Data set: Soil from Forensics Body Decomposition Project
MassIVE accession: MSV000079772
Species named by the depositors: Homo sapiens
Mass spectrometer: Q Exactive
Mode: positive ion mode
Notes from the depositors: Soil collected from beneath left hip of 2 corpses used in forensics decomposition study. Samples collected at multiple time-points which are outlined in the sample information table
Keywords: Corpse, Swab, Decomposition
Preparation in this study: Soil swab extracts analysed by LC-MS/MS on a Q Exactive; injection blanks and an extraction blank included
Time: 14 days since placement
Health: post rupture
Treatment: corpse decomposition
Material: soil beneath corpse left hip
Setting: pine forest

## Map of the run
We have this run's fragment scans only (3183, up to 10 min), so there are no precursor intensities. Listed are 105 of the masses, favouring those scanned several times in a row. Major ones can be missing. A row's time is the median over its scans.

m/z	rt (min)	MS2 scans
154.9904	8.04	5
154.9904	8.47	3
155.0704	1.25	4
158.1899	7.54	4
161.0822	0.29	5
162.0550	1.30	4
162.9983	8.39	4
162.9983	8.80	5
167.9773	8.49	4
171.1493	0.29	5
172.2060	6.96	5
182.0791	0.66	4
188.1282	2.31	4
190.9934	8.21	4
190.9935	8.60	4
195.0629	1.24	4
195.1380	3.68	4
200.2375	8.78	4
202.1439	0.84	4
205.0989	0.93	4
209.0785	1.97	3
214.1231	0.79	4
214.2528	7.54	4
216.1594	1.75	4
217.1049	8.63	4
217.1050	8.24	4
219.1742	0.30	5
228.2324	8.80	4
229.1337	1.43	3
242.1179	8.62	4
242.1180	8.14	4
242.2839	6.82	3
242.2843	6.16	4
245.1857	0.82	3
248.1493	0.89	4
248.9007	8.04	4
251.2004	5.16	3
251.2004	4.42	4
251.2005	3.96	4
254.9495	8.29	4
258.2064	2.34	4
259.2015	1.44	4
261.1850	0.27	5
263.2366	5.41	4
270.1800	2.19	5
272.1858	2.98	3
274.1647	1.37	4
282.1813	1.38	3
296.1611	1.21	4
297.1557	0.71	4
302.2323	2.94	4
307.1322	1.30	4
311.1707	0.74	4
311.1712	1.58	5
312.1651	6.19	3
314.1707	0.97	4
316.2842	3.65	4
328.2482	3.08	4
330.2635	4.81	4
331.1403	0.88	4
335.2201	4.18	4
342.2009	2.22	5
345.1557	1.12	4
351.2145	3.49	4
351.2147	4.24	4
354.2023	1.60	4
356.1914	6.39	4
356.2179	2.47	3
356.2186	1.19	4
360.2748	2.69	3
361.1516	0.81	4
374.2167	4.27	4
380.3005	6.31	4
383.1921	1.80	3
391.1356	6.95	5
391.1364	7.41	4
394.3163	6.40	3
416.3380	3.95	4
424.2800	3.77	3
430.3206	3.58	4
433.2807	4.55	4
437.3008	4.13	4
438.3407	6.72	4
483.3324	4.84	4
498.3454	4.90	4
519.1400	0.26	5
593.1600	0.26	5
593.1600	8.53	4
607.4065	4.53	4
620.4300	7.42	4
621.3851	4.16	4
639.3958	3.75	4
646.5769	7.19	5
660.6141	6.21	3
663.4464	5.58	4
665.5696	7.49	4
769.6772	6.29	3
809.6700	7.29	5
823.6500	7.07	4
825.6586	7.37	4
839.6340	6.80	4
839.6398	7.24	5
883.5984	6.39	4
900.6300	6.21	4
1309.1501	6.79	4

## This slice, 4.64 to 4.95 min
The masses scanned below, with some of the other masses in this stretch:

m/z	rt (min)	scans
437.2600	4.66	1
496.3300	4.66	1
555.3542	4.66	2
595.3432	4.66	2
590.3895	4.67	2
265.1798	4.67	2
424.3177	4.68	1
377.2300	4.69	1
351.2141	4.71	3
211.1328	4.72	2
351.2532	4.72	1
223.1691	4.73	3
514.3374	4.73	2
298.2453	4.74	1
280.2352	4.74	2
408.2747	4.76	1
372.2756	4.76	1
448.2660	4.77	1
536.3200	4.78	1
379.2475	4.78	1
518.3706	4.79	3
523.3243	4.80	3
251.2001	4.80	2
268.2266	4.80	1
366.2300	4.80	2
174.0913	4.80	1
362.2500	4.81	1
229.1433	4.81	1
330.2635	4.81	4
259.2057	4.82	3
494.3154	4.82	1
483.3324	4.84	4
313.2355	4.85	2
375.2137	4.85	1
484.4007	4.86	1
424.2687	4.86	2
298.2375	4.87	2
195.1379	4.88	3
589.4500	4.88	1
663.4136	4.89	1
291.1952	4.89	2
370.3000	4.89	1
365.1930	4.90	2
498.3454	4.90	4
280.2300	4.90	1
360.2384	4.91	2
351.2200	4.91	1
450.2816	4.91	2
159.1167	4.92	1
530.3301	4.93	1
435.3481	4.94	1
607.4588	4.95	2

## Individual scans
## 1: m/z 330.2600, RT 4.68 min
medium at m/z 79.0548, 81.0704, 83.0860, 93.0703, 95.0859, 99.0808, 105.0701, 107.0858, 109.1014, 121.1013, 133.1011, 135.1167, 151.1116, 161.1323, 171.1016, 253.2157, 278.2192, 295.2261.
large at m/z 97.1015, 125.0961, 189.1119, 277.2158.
Small ions: 109.1014 C8H13+, 107.0858 C8H11+, 105.0701 C8H9+, 99.0808 C6H11O+, 97.1015 C7H13+, 95.0859 C7H11+, 93.0703 C7H9+, 83.0860 C6H11+, 81.0704 C6H9+, 79.0548 C6H7+. Formula: undetermined. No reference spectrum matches.

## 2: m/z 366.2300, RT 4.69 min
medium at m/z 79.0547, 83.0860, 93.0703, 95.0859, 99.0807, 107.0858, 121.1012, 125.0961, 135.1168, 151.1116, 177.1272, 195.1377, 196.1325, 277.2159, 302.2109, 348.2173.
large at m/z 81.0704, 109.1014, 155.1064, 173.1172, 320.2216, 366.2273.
Small ions: 135.1168 C10H15+, 109.1014 C8H13+, 107.0858 C8H11+, 99.0807 C6H11O+, 95.0859 C7H11+, 93.0703 C7H9+, 83.0860 C6H11+, 81.0704 C6H9+, 79.0547 C6H7+. Formula: undetermined. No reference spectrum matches.

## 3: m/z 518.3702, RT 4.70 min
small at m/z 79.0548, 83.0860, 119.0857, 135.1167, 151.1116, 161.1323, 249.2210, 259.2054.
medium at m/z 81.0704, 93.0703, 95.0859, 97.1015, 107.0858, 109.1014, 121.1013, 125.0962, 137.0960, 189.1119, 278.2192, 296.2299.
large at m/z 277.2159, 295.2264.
Tentative composition C27H52NO8+. This ion alone may not settle the call.
Fragment ions:
- 79.0548 C6H7+
- 81.0704 C6H9+
- 83.0860 C6H11+
- 93.0703 C7H9+
- 95.0859 C7H11+
- 97.1015 C7H13+
- 107.0858 C8H11+
- 109.1014 C8H13+
- 119.0857 C9H11+
- 135.1167 C10H15+
- 137.0960 C9H13O+
- 151.1116 C10H15O+
- 161.1323 C12H17+
- 189.1119 C9H17O4+
- 249.2210 C17H29O+
- 259.2054 C18H27O+
- 277.2159 C18H29O2+
- 295.2264 C18H31O3+

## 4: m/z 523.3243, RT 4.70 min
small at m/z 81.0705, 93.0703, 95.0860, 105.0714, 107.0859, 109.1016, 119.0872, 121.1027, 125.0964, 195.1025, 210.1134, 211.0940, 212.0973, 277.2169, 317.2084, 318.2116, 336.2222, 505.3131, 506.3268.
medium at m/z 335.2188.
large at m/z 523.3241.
C27H48NaO8+; most likely C27H48O8 as [M+Na]+. No structure assigned.
Fragment ions:
- 81.0705 C6H9+
- 93.0703 C7H9+
- 95.0860 C7H11+
- 107.0859 C8H11+
- 109.1016 C8H13+
- 195.1025 C11H15O3+
- 211.0940 C9H16NaO4+
- 277.2169 C18H29O2+
- 317.2084 C18H30NaO3+
- 335.2188 C18H32NaO4+
- 505.3131 C27H46NaO7+
- 523.3241 C27H48NaO8+ (precursor)

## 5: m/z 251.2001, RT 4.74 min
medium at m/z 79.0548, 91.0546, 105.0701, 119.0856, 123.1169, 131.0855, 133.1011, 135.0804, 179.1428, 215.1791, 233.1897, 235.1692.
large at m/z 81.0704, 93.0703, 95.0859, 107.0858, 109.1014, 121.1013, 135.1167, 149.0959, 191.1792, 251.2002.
The ion is C16H27O2+.
Fragment ions:
- 79.0548 C6H7+
- 81.0704 C6H9+
- 91.0546 C7H7+
- 93.0703 C7H9+
- 95.0859 C7H11+
- 105.0701 C8H9+
- 107.0858 C8H11+
- 109.1014 C8H13+
- 119.0856 C9H11+
- 123.1169 C9H15+
- 131.0855 C10H11+
- 135.0804 C9H11O+
- 135.1167 C10H15+
- 149.0959 C10H13O+
- 179.1428 C12H19O+
- 191.1792 C14H23+
- 215.1791 C16H23+
- 233.1897 C16H25O+
- 235.1692 C15H23O2+
- 251.2002 C16H27O2+ (precursor)

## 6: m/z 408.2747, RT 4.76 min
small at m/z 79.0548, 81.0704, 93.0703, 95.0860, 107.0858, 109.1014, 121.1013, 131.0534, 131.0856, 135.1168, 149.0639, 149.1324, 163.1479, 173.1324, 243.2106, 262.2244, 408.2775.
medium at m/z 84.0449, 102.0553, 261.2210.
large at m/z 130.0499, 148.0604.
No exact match. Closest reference: FA 20:3 amide of glutamic acid ([M+H]+ 436.3057), shifted by -28.0313 (-C2H4). 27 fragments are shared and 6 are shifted. Likely C23H37NO5, observed as [M+H]+. Likely change: C2H4 fewer (chain two carbons shorter).
Fragment ions:
- 79.0548 C6H7+
- 81.0704 C6H9+
- 84.0449 C4H6NO+
- 93.0703 C7H9+
- 95.0860 C7H11+
- 102.0553 C4H8NO2+
- 107.0858 C8H11+
- 109.1014 C8H13+
- 130.0499 C5H8NO3+
- 131.0856 C10H11+
- 135.1168 C10H15+
- 148.0604 C5H10NO4+
- 149.1324 C11H17+
- 163.1479 C12H19+
- 173.1324 C13H17+
- 243.2106 C18H27+
- 261.2210 C18H29O+
- 408.2775 C23H38NO5+ (precursor)

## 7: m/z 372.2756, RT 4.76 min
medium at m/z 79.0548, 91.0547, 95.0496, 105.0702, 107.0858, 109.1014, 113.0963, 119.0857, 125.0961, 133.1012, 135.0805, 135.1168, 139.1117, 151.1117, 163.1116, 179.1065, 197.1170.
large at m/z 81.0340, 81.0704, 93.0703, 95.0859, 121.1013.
C20H38NO5+; most likely C20H34O5 as [M+NH4]+. No structure assigned.
Candidates for C20H34O5 [M+NH4]+, with the chance of each:
- CCOC(=O)CCCCCCCC1OC1CC1OC1CC1OC1CC: 19%
- none of these: 81%
Fragment ions:
- 79.0548 C6H7+
- 81.0340 C5H5O+
- 81.0704 C6H9+
- 91.0547 C7H7+
- 93.0703 C7H9+
- 95.0496 C6H7O+
- 95.0859 C7H11+
- 105.0702 C8H9+
- 107.0858 C8H11+
- 109.1014 C8H13+
- 113.0963 C7H13O+
- 119.0857 C9H11+
- 135.0805 C9H11O+
- 135.1168 C10H15+
- 139.1117 C9H15O+
- 151.1117 C10H15O+
- 163.1116 C11H15O+
- 179.1065 C11H15O2+
- 197.1170 C11H17O3+

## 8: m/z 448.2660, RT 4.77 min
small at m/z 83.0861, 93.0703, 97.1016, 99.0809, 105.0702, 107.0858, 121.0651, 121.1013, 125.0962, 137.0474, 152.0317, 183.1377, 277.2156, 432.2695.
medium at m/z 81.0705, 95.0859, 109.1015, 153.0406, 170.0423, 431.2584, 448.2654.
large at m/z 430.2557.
Neutral losses: H2O to 430.2557. Small ions: 121.0651 C8H9O+, 109.1015 C8H13+, 107.0858 C8H11+, 105.0702 C8H9+, 99.0809 C6H11O+, 97.1016 C7H13+, 95.0859 C7H11+, 93.0703 C7H9+, 83.0861 C6H11+, 81.0705 C6H9+. Formula: undetermined. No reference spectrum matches.

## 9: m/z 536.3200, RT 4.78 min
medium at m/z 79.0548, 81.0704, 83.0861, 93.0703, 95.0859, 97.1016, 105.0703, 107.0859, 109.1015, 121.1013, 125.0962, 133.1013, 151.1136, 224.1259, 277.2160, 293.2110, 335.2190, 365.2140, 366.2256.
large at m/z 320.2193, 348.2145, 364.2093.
Small ions: 109.1015 C8H13+, 107.0859 C8H11+, 105.0703 C8H9+, 97.1016 C7H13+, 95.0859 C7H11+, 93.0703 C7H9+, 83.0861 C6H11+, 81.0704 C6H9+, 79.0548 C6H7+. Candidate ion formulas, none certain: C29H46NO8+ 0.14. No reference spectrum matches.

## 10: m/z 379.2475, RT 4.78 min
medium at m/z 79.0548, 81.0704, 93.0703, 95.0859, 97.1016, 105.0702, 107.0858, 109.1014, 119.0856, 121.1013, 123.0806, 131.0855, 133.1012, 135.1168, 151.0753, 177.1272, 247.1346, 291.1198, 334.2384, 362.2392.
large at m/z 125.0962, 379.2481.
C22H35O5+; most likely C22H34O5 as [M+H]+. No structure assigned.
Fragment ions:
- 79.0548 C6H7+
- 81.0704 C6H9+
- 93.0703 C7H9+
- 95.0859 C7H11+
- 97.1016 C7H13+
- 105.0702 C8H9+
- 107.0858 C8H11+
- 109.1014 C8H13+
- 119.0856 C9H11+
- 123.0806 C8H11O+
- 131.0855 C10H11+
- 135.1168 C10H15+
- 151.0753 C9H11O2+
- 177.1272 C12H17O+
- 379.2481 C22H35O5+ (precursor)

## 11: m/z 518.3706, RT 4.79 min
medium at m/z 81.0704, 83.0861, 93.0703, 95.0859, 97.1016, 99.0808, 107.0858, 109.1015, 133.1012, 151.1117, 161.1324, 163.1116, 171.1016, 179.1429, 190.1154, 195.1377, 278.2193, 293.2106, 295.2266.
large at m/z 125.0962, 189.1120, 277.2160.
Comes out with scan 4, and together they fit one molecule, C27H48O8, as [M+Na]+ there and [M+NH4]+ here. The ion is then C27H52NO8+.
Fragment ions:
- 81.0704 C6H9+
- 83.0861 C6H11+
- 93.0703 C7H9+
- 95.0859 C7H11+
- 97.1016 C7H13+
- 99.0808 C6H11O+
- 107.0858 C8H11+
- 109.1015 C8H13+
- 151.1117 C10H15O+
- 161.1324 C12H17+
- 163.1116 C11H15O+
- 171.1016 C9H15O3+
- 179.1429 C12H19O+
- 189.1120 C9H17O4+
- 195.1377 C12H19O2+
- 277.2160 C18H29O2+
- 295.2266 C18H31O3+

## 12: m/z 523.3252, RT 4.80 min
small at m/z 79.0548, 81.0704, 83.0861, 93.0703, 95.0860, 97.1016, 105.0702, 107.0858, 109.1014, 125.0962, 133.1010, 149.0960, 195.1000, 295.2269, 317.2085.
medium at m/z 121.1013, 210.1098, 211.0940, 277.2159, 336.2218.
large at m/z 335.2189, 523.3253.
C27H48NaO8+; most likely C27H48O8 as [M+Na]+. No structure assigned.
Fragment ions:
- 79.0548 C6H7+
- 81.0704 C6H9+
- 83.0861 C6H11+
- 93.0703 C7H9+
- 95.0860 C7H11+
- 97.1016 C7H13+
- 105.0702 C8H9+
- 107.0858 C8H11+
- 109.1014 C8H13+
- 149.0960 C10H13O+
- 195.1000 C9H16NaO3+
- 211.0940 C9H16NaO4+
- 277.2159 C18H29O2+
- 295.2269 C18H31O3+
- 317.2085 C18H30NaO3+
- 335.2189 C18H32NaO4+
- 523.3253 C27H48NaO8+ (precursor)

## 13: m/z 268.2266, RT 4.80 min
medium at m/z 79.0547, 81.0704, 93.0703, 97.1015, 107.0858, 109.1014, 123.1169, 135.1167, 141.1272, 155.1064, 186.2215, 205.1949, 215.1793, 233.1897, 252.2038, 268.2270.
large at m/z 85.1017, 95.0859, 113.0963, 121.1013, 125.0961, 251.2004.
The ion is C16H30NO2+.
Fragment ions:
- 79.0547 C6H7+
- 81.0704 C6H9+
- 85.1017 C6H13+
- 93.0703 C7H9+
- 95.0859 C7H11+
- 97.1015 C7H13+
- 107.0858 C8H11+
- 109.1014 C8H13+
- 113.0963 C7H13O+
- 123.1169 C9H15+
- 135.1167 C10H15+
- 141.1272 C9H17O+
- 155.1064 C9H15O2+
- 186.2215 C12H28N+
- 205.1949 C15H25+
- 215.1793 C16H23+
- 233.1897 C16H25O+
- 251.2004 C16H27O2+
- 268.2270 C16H30NO2+ (precursor)

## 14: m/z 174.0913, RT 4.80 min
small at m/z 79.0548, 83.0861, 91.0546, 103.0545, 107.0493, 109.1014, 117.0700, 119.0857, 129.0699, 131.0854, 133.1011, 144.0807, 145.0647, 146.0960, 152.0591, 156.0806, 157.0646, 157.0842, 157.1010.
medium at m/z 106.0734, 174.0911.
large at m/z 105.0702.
The ion is C11H12NO+.
Fragment ions:
- 79.0548 C6H7+
- 91.0546 C7H7+
- 105.0702 C8H9+
- 107.0493 C7H7O+
- 129.0699 C10H9+
- 156.0806 C11H10N+
- 174.0911 C11H12NO+ (precursor)

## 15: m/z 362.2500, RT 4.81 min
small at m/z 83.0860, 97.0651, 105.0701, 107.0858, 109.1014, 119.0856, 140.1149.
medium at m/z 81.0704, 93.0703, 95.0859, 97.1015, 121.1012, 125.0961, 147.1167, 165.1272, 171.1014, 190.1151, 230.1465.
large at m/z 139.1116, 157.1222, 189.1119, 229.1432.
Small ions: 147.1167 C11H15+, 119.0856 C9H11+, 109.1014 C8H13+, 107.0858 C8H11+, 105.0701 C8H9+, 97.1015 C7H13+, 97.0651 C6H9O+, 95.0859 C7H11+, 93.0703 C7H9+, 83.0860 C6H11+, 81.0704 C6H9+. Formula: undetermined. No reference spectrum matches.

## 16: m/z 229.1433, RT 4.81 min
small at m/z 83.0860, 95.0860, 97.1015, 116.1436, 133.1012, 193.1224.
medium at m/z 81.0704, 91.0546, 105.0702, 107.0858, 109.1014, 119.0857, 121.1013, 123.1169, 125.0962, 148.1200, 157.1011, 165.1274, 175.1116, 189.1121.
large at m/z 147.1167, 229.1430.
The ion is C12H21O4+.
Fragment ions:
- 81.0704 C6H9+
- 83.0860 C6H11+
- 91.0546 C7H7+
- 95.0860 C7H11+
- 97.1015 C7H13+
- 105.0702 C8H9+
- 107.0858 C8H11+
- 109.1014 C8H13+
- 119.0857 C9H11+
- 123.1169 C9H15+
- 147.1167 C11H15+
- 157.1011 C12H13+
- 165.1274 C11H17O+
- 175.1116 C12H15O+
- 189.1121 C9H17O4+
- 193.1224 C12H17O2+
- 229.1430 C12H21O4+ (precursor)

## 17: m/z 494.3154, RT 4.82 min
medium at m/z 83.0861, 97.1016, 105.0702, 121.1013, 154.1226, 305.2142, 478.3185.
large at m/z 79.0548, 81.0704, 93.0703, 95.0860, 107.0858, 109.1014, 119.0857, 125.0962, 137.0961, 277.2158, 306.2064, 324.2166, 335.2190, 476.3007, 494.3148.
Small ions: 154.1226 C9H16NO+, 137.0961 C9H13O+, 119.0857 C9H11+, 109.1014 C8H13+, 107.0858 C8H11+, 105.0702 C8H9+, 97.1016 C7H13+, 95.0860 C7H11+, 93.0703 C7H9+, 83.0861 C6H11+, 81.0704 C6H9+, 79.0548 C6H7+. Formula: undetermined. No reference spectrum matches.

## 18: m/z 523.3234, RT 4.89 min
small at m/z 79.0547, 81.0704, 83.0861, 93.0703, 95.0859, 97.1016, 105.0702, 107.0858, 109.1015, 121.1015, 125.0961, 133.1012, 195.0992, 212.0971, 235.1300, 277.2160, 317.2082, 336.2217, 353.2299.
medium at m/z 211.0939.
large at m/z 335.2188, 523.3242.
C27H48NaO8+; most likely C27H48O8 as [M+Na]+. No structure assigned.
Fragment ions:
- 79.0547 C6H7+
- 81.0704 C6H9+
- 83.0861 C6H11+
- 93.0703 C7H9+
- 95.0859 C7H11+
- 97.1016 C7H13+
- 105.0702 C8H9+
- 107.0858 C8H11+
- 109.1015 C8H13+
- 195.0992 C9H16NaO3+
- 211.0939 C9H16NaO4+
- 235.1300 C12H20NaO3+
- 277.2160 C18H29O2+
- 317.2082 C18H30NaO3+
- 335.2188 C18H32NaO4+
- 353.2299 C18H34NaO5+
- 523.3242 C27H48NaO8+ (precursor)

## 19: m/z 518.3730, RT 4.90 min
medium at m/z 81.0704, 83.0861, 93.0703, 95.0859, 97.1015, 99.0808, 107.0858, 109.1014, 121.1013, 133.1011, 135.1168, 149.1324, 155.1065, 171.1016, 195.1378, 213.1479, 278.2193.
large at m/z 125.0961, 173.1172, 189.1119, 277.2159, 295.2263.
Appears at about the same time as scan 4, and the two masses fit one molecule, C27H48O8, as [M+Na]+ there and [M+NH4]+ here. Going by this scan only: Small ions: 149.1324 C11H17+, 135.1168 C10H15+, 109.1014 C8H13+, 107.0858 C8H11+, 99.0808 C6H11O+, 97.1015 C7H13+, 95.0859 C7H11+, 93.0703 C7H9+, 83.0861 C6H11+, 81.0704 C6H9+. Formula: undetermined. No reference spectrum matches.

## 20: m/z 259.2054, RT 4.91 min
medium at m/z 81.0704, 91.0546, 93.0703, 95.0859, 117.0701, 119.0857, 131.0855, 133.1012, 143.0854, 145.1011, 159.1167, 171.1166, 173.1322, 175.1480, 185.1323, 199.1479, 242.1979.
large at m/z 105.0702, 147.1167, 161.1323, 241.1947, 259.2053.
The ion is C18H27O+. Likely class: Fatty Acyls.
Fragment ions:
- 81.0704 C6H9+
- 91.0546 C7H7+
- 93.0703 C7H9+
- 95.0859 C7H11+
- 105.0702 C8H9+
- 117.0701 C9H9+
- 119.0857 C9H11+
- 131.0855 C10H11+
- 143.0854 C11H11+
- 145.1011 C11H13+
- 147.1167 C11H15+
- 159.1167 C12H15+
- 161.1323 C12H17+
- 171.1166 C13H15+
- 173.1322 C13H17+
- 175.1480 C13H19+
- 185.1323 C14H17+
- 199.1479 C15H19+
- 241.1947 C18H25+
- 259.2053 C18H27O+ (precursor)

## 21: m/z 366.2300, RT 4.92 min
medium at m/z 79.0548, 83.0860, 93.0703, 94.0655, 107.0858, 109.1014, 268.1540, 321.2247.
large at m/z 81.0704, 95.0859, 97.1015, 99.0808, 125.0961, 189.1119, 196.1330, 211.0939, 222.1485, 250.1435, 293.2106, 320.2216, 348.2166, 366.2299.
Small ions: 109.1014 C8H13+, 107.0858 C8H11+, 99.0808 C6H11O+, 97.1015 C7H13+, 95.0859 C7H11+, 94.0655 C6H8N+, 93.0703 C7H9+, 83.0860 C6H11+, 81.0704 C6H9+, 79.0548 C6H7+. Formula: undetermined. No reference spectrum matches.

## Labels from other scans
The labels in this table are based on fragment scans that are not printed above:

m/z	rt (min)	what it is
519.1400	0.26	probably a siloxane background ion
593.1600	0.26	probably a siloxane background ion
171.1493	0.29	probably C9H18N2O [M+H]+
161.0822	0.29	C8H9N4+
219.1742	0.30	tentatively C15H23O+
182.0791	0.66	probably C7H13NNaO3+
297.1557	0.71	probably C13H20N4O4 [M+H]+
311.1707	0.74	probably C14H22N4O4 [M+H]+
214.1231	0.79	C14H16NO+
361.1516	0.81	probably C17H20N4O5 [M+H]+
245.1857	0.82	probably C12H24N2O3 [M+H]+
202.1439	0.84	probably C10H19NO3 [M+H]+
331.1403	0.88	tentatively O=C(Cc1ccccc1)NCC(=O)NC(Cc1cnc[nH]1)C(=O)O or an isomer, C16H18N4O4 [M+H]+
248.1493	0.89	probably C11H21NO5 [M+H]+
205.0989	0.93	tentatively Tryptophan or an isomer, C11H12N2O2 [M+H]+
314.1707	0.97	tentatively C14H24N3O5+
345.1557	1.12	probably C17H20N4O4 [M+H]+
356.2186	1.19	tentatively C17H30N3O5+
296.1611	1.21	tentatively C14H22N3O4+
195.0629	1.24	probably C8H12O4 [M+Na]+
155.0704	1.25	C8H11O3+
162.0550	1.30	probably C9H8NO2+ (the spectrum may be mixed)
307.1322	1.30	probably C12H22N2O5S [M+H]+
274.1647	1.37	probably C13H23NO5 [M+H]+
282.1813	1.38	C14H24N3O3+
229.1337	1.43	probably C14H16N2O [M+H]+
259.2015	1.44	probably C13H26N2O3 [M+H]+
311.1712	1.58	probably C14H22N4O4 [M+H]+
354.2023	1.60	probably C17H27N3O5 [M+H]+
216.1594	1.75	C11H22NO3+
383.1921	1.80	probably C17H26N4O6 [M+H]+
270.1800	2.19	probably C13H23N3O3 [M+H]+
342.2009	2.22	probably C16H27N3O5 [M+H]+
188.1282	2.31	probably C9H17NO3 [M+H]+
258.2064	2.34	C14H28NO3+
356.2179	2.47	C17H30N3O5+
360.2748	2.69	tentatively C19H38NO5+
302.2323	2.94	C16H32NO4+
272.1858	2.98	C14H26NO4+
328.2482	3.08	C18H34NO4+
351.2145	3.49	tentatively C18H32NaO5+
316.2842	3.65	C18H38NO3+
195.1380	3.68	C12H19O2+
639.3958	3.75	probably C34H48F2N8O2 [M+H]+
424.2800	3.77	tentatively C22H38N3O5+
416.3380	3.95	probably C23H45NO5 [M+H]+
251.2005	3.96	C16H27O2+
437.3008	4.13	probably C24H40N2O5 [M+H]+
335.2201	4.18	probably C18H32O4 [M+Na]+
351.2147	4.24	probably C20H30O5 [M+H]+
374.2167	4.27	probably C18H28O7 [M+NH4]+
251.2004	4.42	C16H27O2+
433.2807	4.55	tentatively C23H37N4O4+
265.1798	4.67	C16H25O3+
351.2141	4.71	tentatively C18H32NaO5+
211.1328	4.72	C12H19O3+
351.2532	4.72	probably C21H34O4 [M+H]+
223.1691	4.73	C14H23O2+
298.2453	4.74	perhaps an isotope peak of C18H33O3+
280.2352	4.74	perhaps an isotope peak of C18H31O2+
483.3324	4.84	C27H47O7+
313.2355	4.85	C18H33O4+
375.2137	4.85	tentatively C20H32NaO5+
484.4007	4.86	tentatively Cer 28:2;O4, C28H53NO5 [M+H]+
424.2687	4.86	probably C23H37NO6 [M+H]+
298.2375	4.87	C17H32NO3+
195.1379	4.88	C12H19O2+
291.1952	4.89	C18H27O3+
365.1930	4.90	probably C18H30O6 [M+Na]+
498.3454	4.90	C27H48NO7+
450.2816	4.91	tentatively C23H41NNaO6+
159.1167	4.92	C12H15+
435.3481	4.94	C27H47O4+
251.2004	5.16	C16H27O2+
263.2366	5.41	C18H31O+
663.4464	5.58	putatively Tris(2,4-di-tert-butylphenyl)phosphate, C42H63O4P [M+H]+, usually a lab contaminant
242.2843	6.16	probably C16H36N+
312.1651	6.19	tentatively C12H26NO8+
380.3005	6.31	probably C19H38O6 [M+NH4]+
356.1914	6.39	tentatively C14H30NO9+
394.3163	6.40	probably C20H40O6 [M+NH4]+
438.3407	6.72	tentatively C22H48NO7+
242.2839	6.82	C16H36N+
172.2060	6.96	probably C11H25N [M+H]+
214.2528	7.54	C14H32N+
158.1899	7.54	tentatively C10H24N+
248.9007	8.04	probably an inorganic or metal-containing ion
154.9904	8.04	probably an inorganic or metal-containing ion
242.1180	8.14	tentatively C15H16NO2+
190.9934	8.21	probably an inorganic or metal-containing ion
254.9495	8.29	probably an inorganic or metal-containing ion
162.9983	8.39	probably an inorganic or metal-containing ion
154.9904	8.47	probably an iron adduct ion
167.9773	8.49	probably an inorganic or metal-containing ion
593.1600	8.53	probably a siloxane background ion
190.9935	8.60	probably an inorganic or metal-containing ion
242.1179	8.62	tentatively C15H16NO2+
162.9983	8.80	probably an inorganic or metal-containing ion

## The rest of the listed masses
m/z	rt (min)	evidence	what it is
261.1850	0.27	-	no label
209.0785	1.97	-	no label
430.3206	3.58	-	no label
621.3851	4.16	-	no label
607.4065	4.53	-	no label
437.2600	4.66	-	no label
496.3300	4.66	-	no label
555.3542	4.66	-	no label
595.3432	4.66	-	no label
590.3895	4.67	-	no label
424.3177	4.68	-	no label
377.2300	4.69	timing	probably [M+Na]+ of the molecule that gives 372.2756 (C20H34O5)
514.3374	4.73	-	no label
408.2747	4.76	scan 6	probably C23H37NO5 [M+H]+
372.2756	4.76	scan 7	probably C20H34O5 [M+NH4]+
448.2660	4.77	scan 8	no label
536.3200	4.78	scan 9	no label
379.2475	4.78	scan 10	probably C22H34O5 [M+H]+
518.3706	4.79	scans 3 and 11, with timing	probably [M+NH4]+ of the molecule that gives 523.3243 (C27H48O8)
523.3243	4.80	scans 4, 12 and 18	probably C27H48O8 [M+Na]+
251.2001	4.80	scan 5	C16H27O2+
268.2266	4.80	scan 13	C16H30NO2+
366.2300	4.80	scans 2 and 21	no label
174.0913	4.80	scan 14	C11H12NO+
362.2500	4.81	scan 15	no label
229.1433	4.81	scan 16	C12H21O4+
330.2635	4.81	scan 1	no label
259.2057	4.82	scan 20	C18H27O+
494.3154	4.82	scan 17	no label
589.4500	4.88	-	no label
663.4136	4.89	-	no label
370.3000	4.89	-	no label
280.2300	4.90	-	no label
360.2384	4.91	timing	probably [M+NH4]+ of the molecule that gives 365.1930 (C18H30O6)
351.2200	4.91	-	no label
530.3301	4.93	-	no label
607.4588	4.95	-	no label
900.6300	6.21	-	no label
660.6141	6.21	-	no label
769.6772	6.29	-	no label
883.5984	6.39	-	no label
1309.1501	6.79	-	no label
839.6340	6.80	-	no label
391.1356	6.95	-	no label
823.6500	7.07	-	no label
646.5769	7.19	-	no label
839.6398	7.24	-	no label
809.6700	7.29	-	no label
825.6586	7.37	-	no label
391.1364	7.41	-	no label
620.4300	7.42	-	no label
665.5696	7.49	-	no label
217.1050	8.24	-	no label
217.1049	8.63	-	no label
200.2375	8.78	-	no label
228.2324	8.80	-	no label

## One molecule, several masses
- At 4.76 min, 2 masses probably come from one molecule, C20H34O5: 372.2756 [M+NH4]+ and 377.2300 [M+Na]+.
- At 4.80 min, 2 masses probably come from one molecule, C27H48O8: 523.3243 [M+Na]+ and 518.3706 [M+NH4]+.
- At 4.90 min, 2 masses probably come from one molecule, C18H30O6: 365.1930 [M+Na]+ and 360.2384 [M+NH4]+.